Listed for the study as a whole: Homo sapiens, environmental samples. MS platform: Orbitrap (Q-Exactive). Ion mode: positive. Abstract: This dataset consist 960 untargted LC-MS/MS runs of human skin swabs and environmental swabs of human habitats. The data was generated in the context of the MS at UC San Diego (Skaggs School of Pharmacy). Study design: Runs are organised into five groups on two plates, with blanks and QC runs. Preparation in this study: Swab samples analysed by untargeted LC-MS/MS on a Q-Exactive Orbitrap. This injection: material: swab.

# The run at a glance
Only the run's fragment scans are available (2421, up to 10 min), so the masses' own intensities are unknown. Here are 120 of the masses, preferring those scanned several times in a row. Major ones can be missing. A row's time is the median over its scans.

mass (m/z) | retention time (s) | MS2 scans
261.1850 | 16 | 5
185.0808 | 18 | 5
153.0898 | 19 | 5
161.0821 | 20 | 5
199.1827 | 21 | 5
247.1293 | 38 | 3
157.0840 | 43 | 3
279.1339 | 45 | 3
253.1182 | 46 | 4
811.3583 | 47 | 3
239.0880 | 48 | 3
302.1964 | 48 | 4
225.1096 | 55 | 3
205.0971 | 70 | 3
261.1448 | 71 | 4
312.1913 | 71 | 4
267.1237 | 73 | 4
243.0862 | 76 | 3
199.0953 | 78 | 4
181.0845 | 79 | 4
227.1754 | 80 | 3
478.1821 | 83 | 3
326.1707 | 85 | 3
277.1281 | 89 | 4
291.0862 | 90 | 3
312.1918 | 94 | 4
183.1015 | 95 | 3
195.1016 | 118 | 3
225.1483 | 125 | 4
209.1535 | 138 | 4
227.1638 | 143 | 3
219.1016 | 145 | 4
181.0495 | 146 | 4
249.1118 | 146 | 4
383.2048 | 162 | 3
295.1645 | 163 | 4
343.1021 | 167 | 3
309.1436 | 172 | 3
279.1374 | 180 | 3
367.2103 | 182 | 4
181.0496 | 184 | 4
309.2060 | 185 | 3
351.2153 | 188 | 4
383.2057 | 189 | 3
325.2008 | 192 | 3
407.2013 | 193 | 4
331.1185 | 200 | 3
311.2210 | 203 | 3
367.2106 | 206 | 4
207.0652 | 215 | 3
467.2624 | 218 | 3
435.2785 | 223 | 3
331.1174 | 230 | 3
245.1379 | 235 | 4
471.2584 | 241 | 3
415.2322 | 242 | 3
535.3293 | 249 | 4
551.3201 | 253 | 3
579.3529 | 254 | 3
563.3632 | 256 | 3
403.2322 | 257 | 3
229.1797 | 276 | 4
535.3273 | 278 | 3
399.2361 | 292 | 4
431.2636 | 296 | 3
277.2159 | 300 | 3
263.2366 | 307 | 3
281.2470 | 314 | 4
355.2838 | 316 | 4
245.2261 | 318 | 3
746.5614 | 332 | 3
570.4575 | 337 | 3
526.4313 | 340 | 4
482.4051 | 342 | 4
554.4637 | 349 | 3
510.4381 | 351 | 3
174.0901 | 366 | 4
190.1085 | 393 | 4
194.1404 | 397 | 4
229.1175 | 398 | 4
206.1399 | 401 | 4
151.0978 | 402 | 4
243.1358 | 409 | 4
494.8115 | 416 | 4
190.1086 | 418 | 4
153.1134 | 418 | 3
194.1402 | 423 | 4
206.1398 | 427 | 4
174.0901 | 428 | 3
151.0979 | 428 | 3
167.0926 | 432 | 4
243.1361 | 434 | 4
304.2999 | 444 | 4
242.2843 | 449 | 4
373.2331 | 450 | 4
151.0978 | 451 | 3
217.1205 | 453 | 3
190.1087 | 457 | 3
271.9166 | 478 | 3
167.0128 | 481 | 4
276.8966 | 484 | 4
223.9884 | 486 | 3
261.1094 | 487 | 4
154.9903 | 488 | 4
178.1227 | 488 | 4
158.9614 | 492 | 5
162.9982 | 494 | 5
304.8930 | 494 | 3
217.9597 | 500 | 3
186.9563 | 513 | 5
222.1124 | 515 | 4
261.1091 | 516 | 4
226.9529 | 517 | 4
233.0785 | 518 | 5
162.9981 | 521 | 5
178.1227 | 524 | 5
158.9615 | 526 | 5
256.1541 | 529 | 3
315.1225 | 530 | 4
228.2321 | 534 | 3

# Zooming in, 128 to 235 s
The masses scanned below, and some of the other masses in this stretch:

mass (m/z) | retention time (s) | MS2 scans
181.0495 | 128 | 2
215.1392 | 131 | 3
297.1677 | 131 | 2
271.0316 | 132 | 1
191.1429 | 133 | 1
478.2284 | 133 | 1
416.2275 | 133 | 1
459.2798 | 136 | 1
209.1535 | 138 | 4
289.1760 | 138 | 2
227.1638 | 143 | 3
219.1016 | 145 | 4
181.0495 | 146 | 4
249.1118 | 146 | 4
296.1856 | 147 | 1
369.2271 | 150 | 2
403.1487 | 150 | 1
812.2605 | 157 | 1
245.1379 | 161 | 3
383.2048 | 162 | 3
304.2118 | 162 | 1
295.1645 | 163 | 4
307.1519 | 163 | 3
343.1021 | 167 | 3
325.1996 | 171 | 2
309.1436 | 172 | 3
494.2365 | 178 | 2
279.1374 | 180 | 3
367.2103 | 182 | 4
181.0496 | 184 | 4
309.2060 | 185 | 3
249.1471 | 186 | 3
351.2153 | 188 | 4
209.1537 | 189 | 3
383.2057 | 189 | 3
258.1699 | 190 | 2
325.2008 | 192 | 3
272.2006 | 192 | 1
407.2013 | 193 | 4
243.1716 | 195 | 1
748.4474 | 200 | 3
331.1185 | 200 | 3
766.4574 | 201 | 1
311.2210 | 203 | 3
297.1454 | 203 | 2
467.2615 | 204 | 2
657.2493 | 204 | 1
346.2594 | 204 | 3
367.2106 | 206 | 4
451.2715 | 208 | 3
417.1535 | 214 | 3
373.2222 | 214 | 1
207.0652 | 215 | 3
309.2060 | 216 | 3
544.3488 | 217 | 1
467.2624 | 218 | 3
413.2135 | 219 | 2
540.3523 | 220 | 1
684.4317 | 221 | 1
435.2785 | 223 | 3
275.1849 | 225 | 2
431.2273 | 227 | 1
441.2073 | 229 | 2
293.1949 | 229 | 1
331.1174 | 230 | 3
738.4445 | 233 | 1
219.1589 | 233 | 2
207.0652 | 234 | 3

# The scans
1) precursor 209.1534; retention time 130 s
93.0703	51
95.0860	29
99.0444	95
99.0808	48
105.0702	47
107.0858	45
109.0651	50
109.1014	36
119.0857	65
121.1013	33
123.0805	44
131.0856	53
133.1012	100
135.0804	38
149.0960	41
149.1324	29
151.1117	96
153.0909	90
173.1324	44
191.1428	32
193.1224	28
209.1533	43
The ion is C13H21O2+.
Peak assignments:
  93.0703 C7H9+ (C6H12O2 lost)
  95.0860 C7H11+ (C6H10O2 lost)
  99.0444 C5H7O2+ (C8H14 lost)
  99.0808 C6H11O+ (C7H10O lost)
  105.0702 C8H9+ (C5H12O2 lost)
  107.0858 C8H11+ (C5H10O2 lost)
  109.0651 C7H9O+ (C6H12O lost)
  109.1014 C8H13+ (C5H8O2 lost)
  119.0857 C9H11+ (C4H10O2 lost)
  121.1013 C9H13+ (C4H8O2 lost)
  131.0856 C10H11+
  133.1012 C10H13+ (C3H8O2 lost)
  135.0804 C9H11O+ (C4H10O lost)
  149.0960 C10H13O+ (C3H8O lost)
  149.1324 C11H17+ (C2H4O2 lost)
  151.1117 C10H15O+ (C3H6O lost)
  153.0909 C9H13O2+ (C4H8 lost)
  173.1324 C13H17+ (2 H2O lost)
  191.1428 C13H19O+ (H2O lost)
  193.1224 C12H17O2+ (CH4 lost)
  209.1533 C13H21O2+ precursor

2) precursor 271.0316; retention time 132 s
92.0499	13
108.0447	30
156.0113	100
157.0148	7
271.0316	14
Putatively sulfamethizole (C9H10N4O2S2, [M+H]+): Cc1nnc(NS(=O)(=O)c2ccc(N)cc2)s1. Belongs to Benzenoids > Benzene and substituted derivatives.
Peak assignments:
  92.0499 C6H6N+ from *c1ccc(N)cc1
  108.0447 C6H6NO+ (C3H5N3OS2 lost)
  156.0113 C6H6NO2S+ from *S(=O)(=O)c1ccc(N)cc1
  271.0316 C9H11N4O2S2+ precursor

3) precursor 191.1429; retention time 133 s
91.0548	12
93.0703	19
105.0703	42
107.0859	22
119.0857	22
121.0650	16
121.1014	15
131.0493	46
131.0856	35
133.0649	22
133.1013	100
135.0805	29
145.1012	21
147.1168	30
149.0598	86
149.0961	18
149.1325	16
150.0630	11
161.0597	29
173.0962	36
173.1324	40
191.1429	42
The ion is C13H19O+.
Candidates for C13H18O [M+H]+, with the chance of each:
  4-[(E)-but-2-enylidene]-3,5,5-trimethylcyclohex-2-en-1-one, CC=CC=C1C(C)=CC(=O)CC1(C)C, p=0.12
  4-(6,6-dimethyl-2-bicyclo[3.1.1]hept-2-enyl)but-3-en-2-one, CC(=O)C=CC1=CCC2CC1C2(C)C, p=0.08
  none of these, p=0.80
Peak assignments:
  91.0548 C7H7+ (C6H12O lost)
  93.0703 C7H9+ (C6H10O lost)
  105.0703 C8H9+ (C5H10O lost)
  107.0859 C8H11+ (C5H8O lost)
  119.0857 C9H11+ (C4H8O lost)
  121.0650 C8H9O+ (C5H10 lost)
  121.1014 C9H13+ (C4H6O lost)
  131.0856 C10H11+ (C3H8O lost)
  133.0649 C9H9O+ (C4H10 lost)
  133.1013 C10H13+ (C3H6O lost)
  135.0805 C9H11O+ (C4H8 lost)
  145.1012 C11H13+ (C2H6O lost)
  147.1168 C11H15+ (C2H4O lost)
  149.0961 C10H13O+ (C3H6 lost)
  149.1325 C11H17+ (C2H2O lost)
  173.1324 C13H17+ (H2O lost)
  191.1429 C13H19O+ precursor

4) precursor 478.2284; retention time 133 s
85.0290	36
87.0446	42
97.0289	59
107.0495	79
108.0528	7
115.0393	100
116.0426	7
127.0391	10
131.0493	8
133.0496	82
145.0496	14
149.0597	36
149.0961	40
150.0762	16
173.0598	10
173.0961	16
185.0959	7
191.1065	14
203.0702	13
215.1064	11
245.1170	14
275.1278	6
C21H32O11, [M+NH4]+, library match (level 2). SMILES C1(OC(C)CCc2ccc(O)cc2)OC(COC2OCC(O)(CO)C2O)C(O)C(O)C1O No standard was run, so an isomer is possible. Compound class: Fatty Acyls.
Peak assignments:
  85.0290 C4H5O2+
  87.0446 C4H7O2+
  97.0289 C5H5O2+
  107.0495 C7H7O+
  115.0393 C5H7O3+
  127.0391 C6H7O3+
  131.0493 C9H7O+
  133.0496 C5H9O4+
  145.0496 C6H9O4+
  149.0597 C9H9O2+
  149.0961 C10H13O+
  150.0762 C5H12NO4+
  173.0598 C11H9O2+
  173.0961 C12H13O+
  185.0959 C13H13O+
  191.1065 C12H15O2+
  203.0702 C12H11O3+
  215.1064 C14H15O2+
  245.1170 C15H17O3+

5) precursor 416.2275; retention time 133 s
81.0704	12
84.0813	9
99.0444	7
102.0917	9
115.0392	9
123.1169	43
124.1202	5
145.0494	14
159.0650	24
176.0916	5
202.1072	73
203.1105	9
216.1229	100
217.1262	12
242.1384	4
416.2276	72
Ion C20H34NO8+, likely [M+H]+ of C20H33NO8; structure open.
Peak assignments:
  81.0704 C6H9+
  84.0813 C5H10N+
  99.0444 C5H7O2+
  102.0917 C5H12NO+
  115.0392 C5H7O3+
  123.1169 C9H15+
  145.0494 C6H9O4+
  159.0650 C7H11O4+
  176.0916 C7H14NO4+
  202.1072 C9H16NO4+
  216.1229 C10H18NO4+
  242.1384 C12H20NO4+ (C8H14O4 lost)
  416.2276 C20H34NO8+ precursor

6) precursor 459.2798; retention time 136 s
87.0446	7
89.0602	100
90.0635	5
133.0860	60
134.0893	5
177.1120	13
Tentative: decaethylene glycol (C20H42O11, [M+H]+), OCCOCCOCCOCCOCCOCCOCCOCCOCCOCCO, or a close isomer. (Organic oxygen compounds / Organooxygen compounds).
Peak assignments:
  87.0446 C4H7O2+
  89.0602 C4H9O2+
  133.0860 C6H13O3+
  177.1120 C8H17O4+

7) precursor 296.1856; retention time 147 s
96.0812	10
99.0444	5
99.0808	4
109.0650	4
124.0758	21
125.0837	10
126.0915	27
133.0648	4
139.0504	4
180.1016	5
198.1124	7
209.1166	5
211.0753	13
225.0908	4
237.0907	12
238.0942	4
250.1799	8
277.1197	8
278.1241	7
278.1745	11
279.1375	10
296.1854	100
The ion is C16H26NO4+.
Peak assignments:
  96.0812 C6H10N+
  99.0444 C5H7O2+ (C11H19NO2 lost)
  99.0808 C6H11O+ (C10H15NO3 lost)
  109.0650 C7H9O+ (C9H17NO3 lost)
  124.0758 C7H10NO+ (C9H16O3 lost)
  126.0915 C7H12NO+ (C9H14O3 lost)
  133.0648 C9H9O+ (C7H17NO3 lost)
  180.1016 C10H14NO2+ (C6H12O2 lost)
  198.1124 C10H16NO3+ (C6H10O lost)
  209.1166 C12H17O3+ (C4H9NO lost)
  250.1799 C15H24NO2+ (CH2O2 lost)
  278.1745 C16H24NO3+ (H2O lost)
  296.1854 C16H26NO4+ precursor

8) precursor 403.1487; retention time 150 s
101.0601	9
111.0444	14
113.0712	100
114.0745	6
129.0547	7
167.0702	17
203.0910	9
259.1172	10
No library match. Candidate ion formulas, none certain: C20H23N2O7+, score 0.26. Fragments with one fitting formula: 113.0712 C5H9N2O+, 111.0444 C6H7O2+, 101.0601 C5H9O2+.

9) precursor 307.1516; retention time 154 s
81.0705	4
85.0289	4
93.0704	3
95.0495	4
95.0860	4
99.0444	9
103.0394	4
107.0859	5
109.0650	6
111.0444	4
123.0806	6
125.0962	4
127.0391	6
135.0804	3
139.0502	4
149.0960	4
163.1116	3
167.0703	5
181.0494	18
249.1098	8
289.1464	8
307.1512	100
Ion C15H24NaO5+, likely [M+Na]+ of C15H24O5; structure open.
Peak assignments:
  81.0705 C6H9+
  85.0289 C4H5O2+
  93.0704 C7H9+
  95.0495 C6H7O+
  95.0860 C7H11+
  99.0444 C5H7O2+
  103.0394 C4H7O3+
  107.0859 C8H11+
  109.0650 C7H9O+ (C8H15NaO4 lost)
  111.0444 C6H7O2+ (C9H17NaO3 lost)
  127.0391 C6H7O3+ (C9H17NaO2 lost)
  135.0804 C9H11O+ (C6H13NaO4 lost)
  149.0960 C10H13O+ (C5H11NaO4 lost)
  163.1116 C11H15O+ (C4H9NaO4 lost)
  167.0703 C9H11O3+ (C6H13NaO2 lost)
  181.0494 C9H9O4+
  249.1098 C12H18NaO4+ (C3H6O lost)
  307.1512 C15H24NaO5+ precursor

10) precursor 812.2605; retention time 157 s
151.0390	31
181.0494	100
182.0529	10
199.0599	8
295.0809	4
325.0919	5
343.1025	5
Ion C36H46NO20+, likely [M+NH4]+ of C36H42O20; structure open. Class: Tannins.
Candidates for C36H42O20 [M+NH4]+, with the chance of each:
  COc1cc(OC2OC(COC(=O)c3ccc(OC4OC(COC(=O)c5cc(OC)c(O)c(OC)c5)C(O)C(O)C4O)c(OC)c3)C(O)C(O)C2O)ccc1O, p=0.16
  COc1cc(O)ccc1OC1OC(COC(=O)c2ccc(OC3OC(COC(=O)c4cc(OC)c(O)c(OC)c4)C(O)C(O)C3O)c(OC)c2)C(O)C(O)C1O, p=0.06
  COc1cc(C(=O)OCC2OC(Oc3ccc(OC4OC(COC(=O)c5cc(OC)c(O)c(OC)c5)C(O)C(O)C4O)cc3OC)C(O)C(O)C2O)ccc1O, p=0.05
  none of these, p=0.73
Peak assignments:
  151.0390 C8H7O3+
  181.0494 C9H9O4+
  199.0599 C9H11O5+
  295.0809 C14H15O7+
  325.0919 C15H17O8+
  343.1025 C15H19O9+

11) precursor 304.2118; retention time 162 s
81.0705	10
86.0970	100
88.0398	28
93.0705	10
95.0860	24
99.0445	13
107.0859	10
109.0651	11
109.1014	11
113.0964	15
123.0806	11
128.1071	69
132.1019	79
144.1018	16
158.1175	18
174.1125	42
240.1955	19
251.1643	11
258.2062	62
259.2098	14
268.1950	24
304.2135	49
Ion C15H30NO5+, likely [M+H]+ of C15H29NO5; structure open. Class: Carboxylic acids and derivatives.
Peak assignments:
  81.0705 C6H9+
  86.0970 C5H12N+
  88.0398 C3H6NO2+
  93.0705 C7H9+
  95.0860 C7H11+
  99.0445 C5H7O2+
  107.0859 C8H11+
  109.0651 C7H9O+
  109.1014 C8H13+ (C7H17NO5 lost)
  113.0964 C7H13O+ (C8H17NO4 lost)
  128.1071 C7H14NO+ (C8H16O4 lost)
  132.1019 C6H14NO2+ (C9H16O3 lost)
  144.1018 C7H14NO2+ (C8H16O3 lost)
  158.1175 C8H16NO2+ (C7H14O3 lost)
  174.1125 C8H16NO3+ (C7H14O2 lost)
  240.1955 C14H26NO2+ (CH2O2 + H2O lost)
  251.1643 C15H23O3+ (2 H2O + NH3 lost)
  258.2062 C14H28NO3+ (CH2O2 lost)
  304.2135 C15H30NO5+ precursor

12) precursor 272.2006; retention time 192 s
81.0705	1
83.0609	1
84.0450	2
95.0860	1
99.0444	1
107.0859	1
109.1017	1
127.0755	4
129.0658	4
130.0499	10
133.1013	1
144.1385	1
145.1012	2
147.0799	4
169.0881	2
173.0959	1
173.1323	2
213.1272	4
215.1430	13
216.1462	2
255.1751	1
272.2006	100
Ion C18H26NO+, likely [M+H]+ of C18H25NO; structure open.
Peak assignments:
  81.0705 C6H9+ (C12H17NO lost)
  84.0450 C4H6NO+ (C14H20 lost)
  95.0860 C7H11+ (C11H15NO lost)
  107.0859 C8H11+ (C10H15NO lost)
  109.1017 C8H13+ (C10H13NO lost)
  133.1013 C10H13+ (C8H13NO lost)
  144.1385 C8H18NO+ (C10H8 lost)
  145.1012 C11H13+ (C7H13NO lost)
  147.0799 C10H11O+ (C8H15N lost)
  169.0881 C12H11N+•
  173.0959 C12H13O+ (C6H13N lost)
  173.1323 C13H17+ (C5H9NO lost)
  213.1272 C15H17O+ (C3H9N lost)
  215.1430 C15H19O+ (C3H7N lost)
  255.1751 C18H23O+ (NH3 lost)
  272.2006 C18H26NO+ precursor

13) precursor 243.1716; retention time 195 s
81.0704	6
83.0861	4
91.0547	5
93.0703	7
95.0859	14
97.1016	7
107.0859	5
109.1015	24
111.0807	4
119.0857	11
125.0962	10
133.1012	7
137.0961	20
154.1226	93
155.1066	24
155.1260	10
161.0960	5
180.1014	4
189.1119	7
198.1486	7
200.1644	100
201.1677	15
Ion C12H23N2O3+, likely [M+H]+ of C12H22N2O3; structure open.
Peak assignments:
  81.0704 C6H9+ (C6H14N2O3 lost)
  83.0861 C6H11+ (C6H12N2O3 lost)
  91.0547 C7H7+
  93.0703 C7H9+ (C5H14N2O3 lost)
  95.0859 C7H11+ (C5H12N2O3 lost)
  97.1016 C7H13+ (C5H10N2O3 lost)
  107.0859 C8H11+ (C4H12N2O3 lost)
  109.1015 C8H13+ (C4H10N2O3 lost)
  111.0807 C7H11O+ (C5H12N2O2 lost)
  119.0857 C9H11+
  133.1012 C10H13+
  137.0961 C9H13O+ (C3H10N2O2 lost)
  154.1226 C9H16NO+ (C3H7NO2 lost)
  155.1066 C9H15O2+ (C3H8N2O lost)
  161.0960 C11H13O+
  180.1014 C10H14NO2+
  198.1486 C11H20NO2+ (CH3NO lost)
  200.1644 C11H22NO2+ (HNCO lost)

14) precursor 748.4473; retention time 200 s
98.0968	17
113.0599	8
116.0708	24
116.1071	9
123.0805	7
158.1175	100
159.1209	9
Ion C37H66NO14+, likely [M+H]+ of C37H65NO14; structure open. Class: Organooxygen compounds.
Candidates for C37H65NO14 [M+H]+, with the chance of each:
  erythromycin E, CCC1OC(=O)C2COC3(CC(C)(OC)C(O)C(C)O3)OC2C(C)C(OC2OC(C)CC(N(C)C)C2O)C(C)(O)CC(C)C(=O)C(C)C(O)C1(C)O, p=0.49
  none of these, p=0.51
Peak assignments:
  98.0968 C6H12N+
  113.0599 C6H9O2+
  116.0708 C5H10NO2+
  116.1071 C6H14NO+
  158.1175 C8H16NO2+

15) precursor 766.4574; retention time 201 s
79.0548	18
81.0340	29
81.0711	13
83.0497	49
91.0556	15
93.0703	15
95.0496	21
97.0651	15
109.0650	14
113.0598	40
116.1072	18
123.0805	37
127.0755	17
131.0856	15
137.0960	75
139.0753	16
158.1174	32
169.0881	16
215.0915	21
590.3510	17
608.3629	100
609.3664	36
Tentative composition C37H68NO15+. This ion alone may not settle the call.
Peak assignments:
  79.0548 C6H7+
  81.0340 C5H5O+
  83.0497 C5H7O+
  93.0703 C7H9+
  95.0496 C6H7O+
  97.0651 C6H9O+
  109.0650 C7H9O+
  113.0598 C6H9O2+
  116.1072 C6H14NO+
  127.0755 C7H11O2+
  131.0856 C10H11+
  137.0960 C9H13O+
  139.0753 C8H11O2+
  158.1174 C8H16NO2+
  169.0881 C12H11N+•
  215.0915 C10H15O5+
  608.3629 C29H54NO12+ (C8H14O3 lost)

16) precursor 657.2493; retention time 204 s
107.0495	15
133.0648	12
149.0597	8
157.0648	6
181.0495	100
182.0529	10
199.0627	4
The ion is C34H41O13+. Class: Tannins.
Peak assignments:
  107.0495 C7H7O+
  133.0648 C9H9O+
  149.0597 C9H9O2+
  157.0648 C11H9O+
  181.0495 C9H9O4+

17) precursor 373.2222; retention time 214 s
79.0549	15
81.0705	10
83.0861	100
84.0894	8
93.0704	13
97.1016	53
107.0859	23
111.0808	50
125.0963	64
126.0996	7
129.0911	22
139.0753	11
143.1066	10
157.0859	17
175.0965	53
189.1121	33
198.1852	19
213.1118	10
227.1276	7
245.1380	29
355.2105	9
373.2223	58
Tentative composition C19H33O7+.
Peak assignments:
  79.0549 C6H7+
  81.0705 C6H9+
  83.0861 C6H11+
  93.0704 C7H9+
  97.1016 C7H13+
  107.0859 C8H11+
  111.0808 C7H11O+
  129.0911 C7H13O2+
  139.0753 C8H11O2+
  143.1066 C8H15O2+
  157.0859 C8H13O3+
  175.0965 C8H15O4+ (C11H18O3 lost)
  189.1121 C9H17O4+ (C10H16O3 lost)
  213.1118 C11H17O4+ (C8H16O3 lost)
  227.1276 C12H19O4+ (C7H14O3 lost)
  245.1380 C12H21O5+ (C7H12O2 lost)
  355.2105 C19H31O6+ (H2O lost)
  373.2223 C19H33O7+ precursor

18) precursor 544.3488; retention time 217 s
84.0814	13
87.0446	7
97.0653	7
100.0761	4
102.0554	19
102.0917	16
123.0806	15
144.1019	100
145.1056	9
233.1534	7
The ion is C28H50NO9+. Class: Organooxygen compounds.
Peak assignments:
  84.0814 C5H10N+
  87.0446 C4H7O2+
  97.0653 C6H9O+
  100.0761 C5H10NO+
  102.0554 C4H8NO2+
  102.0917 C5H12NO+
  144.1019 C7H14NO2+
  233.1534 C15H21O2+

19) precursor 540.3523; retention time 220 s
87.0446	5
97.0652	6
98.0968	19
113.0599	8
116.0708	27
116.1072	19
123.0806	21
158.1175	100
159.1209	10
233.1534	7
The ion is C29H50NO8+. Class: Organooxygen compounds.
Peak assignments:
  87.0446 C4H7O2+
  97.0652 C6H9O+
  98.0968 C6H12N+
  113.0599 C6H9O2+
  116.0708 C5H10NO2+
  116.1072 C6H14NO+
  158.1175 C8H16NO2+
  233.1534 C15H21O2+

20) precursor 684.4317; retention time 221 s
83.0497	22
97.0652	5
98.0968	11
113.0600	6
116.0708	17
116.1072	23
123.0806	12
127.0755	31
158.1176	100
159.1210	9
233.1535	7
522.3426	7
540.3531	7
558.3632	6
Ion C36H62NO11+, likely [M+H]+ of C36H61NO11; structure open. Class: Organooxygen compounds.
Peak assignments:
  83.0497 C5H7O+
  97.0652 C6H9O+
  98.0968 C6H12N+
  113.0600 C6H9O2+
  116.0708 C5H10NO2+
  116.1072 C6H14NO+
  127.0755 C7H11O2+
  158.1176 C8H16NO2+
  233.1535 C15H21O2+
  522.3426 C29H48NO7+ (C7H14O4 lost)
  540.3531 C29H50NO8+ (C7H12O3 lost)
  558.3632 C29H52NO9+ (C7H10O2 lost)

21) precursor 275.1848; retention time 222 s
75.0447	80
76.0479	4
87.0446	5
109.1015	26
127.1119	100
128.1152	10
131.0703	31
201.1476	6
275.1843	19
Tentative composition C14H27O5+.
Peak assignments:
  75.0447 C3H7O2+
  87.0446 C4H7O2+ (C10H20O3 lost)
  109.1015 C8H13+ (C6H14O5 lost)
  127.1119 C8H15O+ (C6H12O4 lost)
  131.0703 C6H11O3+ (C8H16O2 lost)
  275.1843 C14H27O5+ precursor

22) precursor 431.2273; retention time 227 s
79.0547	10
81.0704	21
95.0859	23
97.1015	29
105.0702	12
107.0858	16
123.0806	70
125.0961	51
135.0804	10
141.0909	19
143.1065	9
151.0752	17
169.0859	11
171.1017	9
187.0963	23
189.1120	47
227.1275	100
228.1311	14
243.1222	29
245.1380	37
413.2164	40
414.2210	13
The ion is C21H35O9+.
Peak assignments:
  79.0547 C6H7+
  81.0704 C6H9+
  95.0859 C7H11+
  97.1015 C7H13+
  105.0702 C8H9+
  107.0858 C8H11+
  135.0804 C9H11O+
  141.0909 C8H13O2+
  143.1065 C8H15O2+
  151.0752 C9H11O2+
  169.0859 C9H13O3+
  171.1017 C9H15O3+
  187.0963 C9H15O4+
  189.1120 C9H17O4+
  227.1275 C12H19O4+
  243.1222 C12H19O5+ (C9H16O4 lost)
  245.1380 C12H21O5+ (C9H14O4 lost)
  413.2164 C21H33O8+ (H2O lost)

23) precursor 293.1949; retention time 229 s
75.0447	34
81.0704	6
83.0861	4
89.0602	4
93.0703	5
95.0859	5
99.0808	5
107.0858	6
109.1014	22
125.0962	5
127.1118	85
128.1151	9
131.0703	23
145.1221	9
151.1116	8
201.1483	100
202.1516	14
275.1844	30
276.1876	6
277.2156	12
[M+H]+ of C14H28O6; a weak lead is [3-(2,3-dihydroxypropoxy)-2-hydroxypropyl] octanoate, CCCCCCCC(=O)OCC(O)COCC(O)CO or something close to it. Class: Glycerolipids.
Candidates for C14H28O6 [M+H]+, with the chance of each:
  [3-(2,3-dihydroxypropoxy)-2-hydroxypropyl] octanoate, CCCCCCCC(=O)OCC(O)COCC(O)CO, p=0.38
  [2-(2,3-dihydroxypropoxy)-3-hydroxypropyl] octanoate, CCCCCCCC(=O)OCC(CO)OCC(O)CO, p=0.06
  none of these, p=0.56
Peak assignments:
  75.0447 C3H7O2+
  81.0704 C6H9+
  83.0861 C6H11+
  89.0602 C4H9O2+
  93.0703 C7H9+
  95.0859 C7H11+
  99.0808 C6H11O+ (C8H18O5 lost)
  107.0858 C8H11+
  109.1014 C8H13+
  127.1118 C8H15O+ (C6H14O5 lost)
  131.0703 C6H11O3+ (C8H18O3 lost)
  145.1221 C8H17O2+ (C6H12O4 lost)
  151.1116 C10H15O+
  201.1483 C11H21O3+ (C3H8O3 lost)
  275.1844 C14H27O5+ (H2O lost)

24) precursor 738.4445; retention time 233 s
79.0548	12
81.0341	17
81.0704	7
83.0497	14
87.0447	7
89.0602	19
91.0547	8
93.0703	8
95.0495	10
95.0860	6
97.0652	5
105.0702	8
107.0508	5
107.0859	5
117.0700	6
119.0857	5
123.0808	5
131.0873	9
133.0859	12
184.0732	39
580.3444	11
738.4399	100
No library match. Candidate ion formulas, none certain: C39H64NO12+, score 0.10. Fragments with one fitting formula: 119.0857 C9H11+, 117.0700 C9H9+, 107.0859 C8H11+, 105.0702 C8H9+, 97.0652 C6H9O+, 95.0860 C7H11+, 95.0495 C6H7O+, 93.0703 C7H9+, 91.0547 C7H7+, 89.0602 C4H9O2+, 87.0447 C4H7O2+, 83.0497 C5H7O+, 81.0704 C6H9+, 81.0341 C5H5O+, 79.0548 C6H7+. Often a marker: 91.0547 (benzyl or tropylium), 89.0602 (polyethylene glycol unit); isomers are possible.

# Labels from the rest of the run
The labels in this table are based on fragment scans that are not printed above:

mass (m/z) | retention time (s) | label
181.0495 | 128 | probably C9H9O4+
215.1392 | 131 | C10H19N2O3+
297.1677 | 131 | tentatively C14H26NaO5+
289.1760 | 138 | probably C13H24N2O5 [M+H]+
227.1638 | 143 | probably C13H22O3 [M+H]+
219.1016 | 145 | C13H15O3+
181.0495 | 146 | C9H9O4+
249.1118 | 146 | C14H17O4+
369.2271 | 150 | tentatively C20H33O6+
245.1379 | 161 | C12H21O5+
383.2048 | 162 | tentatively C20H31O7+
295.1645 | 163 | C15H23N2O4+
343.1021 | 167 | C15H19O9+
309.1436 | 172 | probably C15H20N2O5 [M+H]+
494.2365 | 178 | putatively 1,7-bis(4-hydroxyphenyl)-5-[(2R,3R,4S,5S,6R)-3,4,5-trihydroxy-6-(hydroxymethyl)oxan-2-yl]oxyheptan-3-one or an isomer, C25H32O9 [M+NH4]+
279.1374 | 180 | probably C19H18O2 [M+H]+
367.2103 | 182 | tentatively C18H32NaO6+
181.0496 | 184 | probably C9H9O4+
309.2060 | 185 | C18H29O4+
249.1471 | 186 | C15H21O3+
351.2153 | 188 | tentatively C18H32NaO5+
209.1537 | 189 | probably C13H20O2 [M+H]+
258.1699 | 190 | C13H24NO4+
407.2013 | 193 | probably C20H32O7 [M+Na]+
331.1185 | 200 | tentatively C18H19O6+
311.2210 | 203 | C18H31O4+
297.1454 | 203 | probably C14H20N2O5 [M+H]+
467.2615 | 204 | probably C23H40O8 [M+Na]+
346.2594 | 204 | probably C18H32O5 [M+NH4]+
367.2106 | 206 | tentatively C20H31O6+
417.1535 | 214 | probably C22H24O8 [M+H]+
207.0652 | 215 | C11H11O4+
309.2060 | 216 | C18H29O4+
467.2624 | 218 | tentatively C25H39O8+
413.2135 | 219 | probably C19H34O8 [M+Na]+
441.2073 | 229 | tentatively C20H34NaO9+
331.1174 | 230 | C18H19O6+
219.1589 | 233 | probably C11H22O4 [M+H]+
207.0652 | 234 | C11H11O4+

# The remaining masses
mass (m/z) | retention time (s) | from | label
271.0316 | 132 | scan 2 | putatively sulfamethizole, C9H10N4O2S2 [M+H]+, often an added standard
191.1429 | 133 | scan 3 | C13H19O+
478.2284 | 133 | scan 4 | putatively CC(CCc1ccc(O)cc1)OC1OC(COC2OCC(O)(CO)C2O)C(O)C(O)C1O or an isomer, C21H32O11 [M+NH4]+
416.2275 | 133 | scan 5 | probably C20H33NO8 [M+H]+
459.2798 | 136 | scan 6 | tentatively decaethylene glycol or an isomer, C20H42O11 [M+H]+, usually a lab contaminant
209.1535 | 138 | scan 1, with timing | probably [M+H-H2O]+ of the molecule that gives 227.1638 (C13H22O3)
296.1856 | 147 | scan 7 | C16H26NO4+
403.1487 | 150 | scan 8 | unknown
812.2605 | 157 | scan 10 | probably C36H42O20 [M+NH4]+
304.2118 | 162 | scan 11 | probably C15H29NO5 [M+H]+
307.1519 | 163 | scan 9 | probably C15H24O5 [M+Na]+
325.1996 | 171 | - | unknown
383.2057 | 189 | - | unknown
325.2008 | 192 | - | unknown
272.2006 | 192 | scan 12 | probably C18H25NO [M+H]+
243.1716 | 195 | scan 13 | probably C12H22N2O3 [M+H]+
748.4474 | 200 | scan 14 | probably C37H65NO14 [M+H]+
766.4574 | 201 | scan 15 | tentatively C37H68NO15+
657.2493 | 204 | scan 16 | C34H41O13+
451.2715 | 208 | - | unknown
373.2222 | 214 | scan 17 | tentatively C19H33O7+
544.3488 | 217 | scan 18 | C28H50NO9+
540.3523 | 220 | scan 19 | C29H50NO8+
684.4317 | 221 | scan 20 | probably C36H61NO11 [M+H]+
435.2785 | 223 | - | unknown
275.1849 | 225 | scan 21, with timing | probably [M+H-H2O]+ of the molecule that gives 293.1949 (C14H28O6)
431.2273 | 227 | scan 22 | C21H35O9+
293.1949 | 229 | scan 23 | tentatively [3-(2,3-dihydroxypropoxy)-2-hydroxypropyl] octanoate or an isomer, C14H28O6 [M+H]+
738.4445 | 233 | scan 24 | unknown

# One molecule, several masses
- At 143 s, 2 masses probably come from one molecule, C13H22O3: 227.1638 [M+H]+ and 209.1535 [M+H-H2O]+.
- At 229 s, 2 masses probably come from one molecule, tentatively [3-(2,3-dihydroxypropoxy)-2-hydroxypropyl] octanoate or an isomer (C14H28O6): 293.1949 [M+H]+ and 275.1849 [M+H-H2O]+.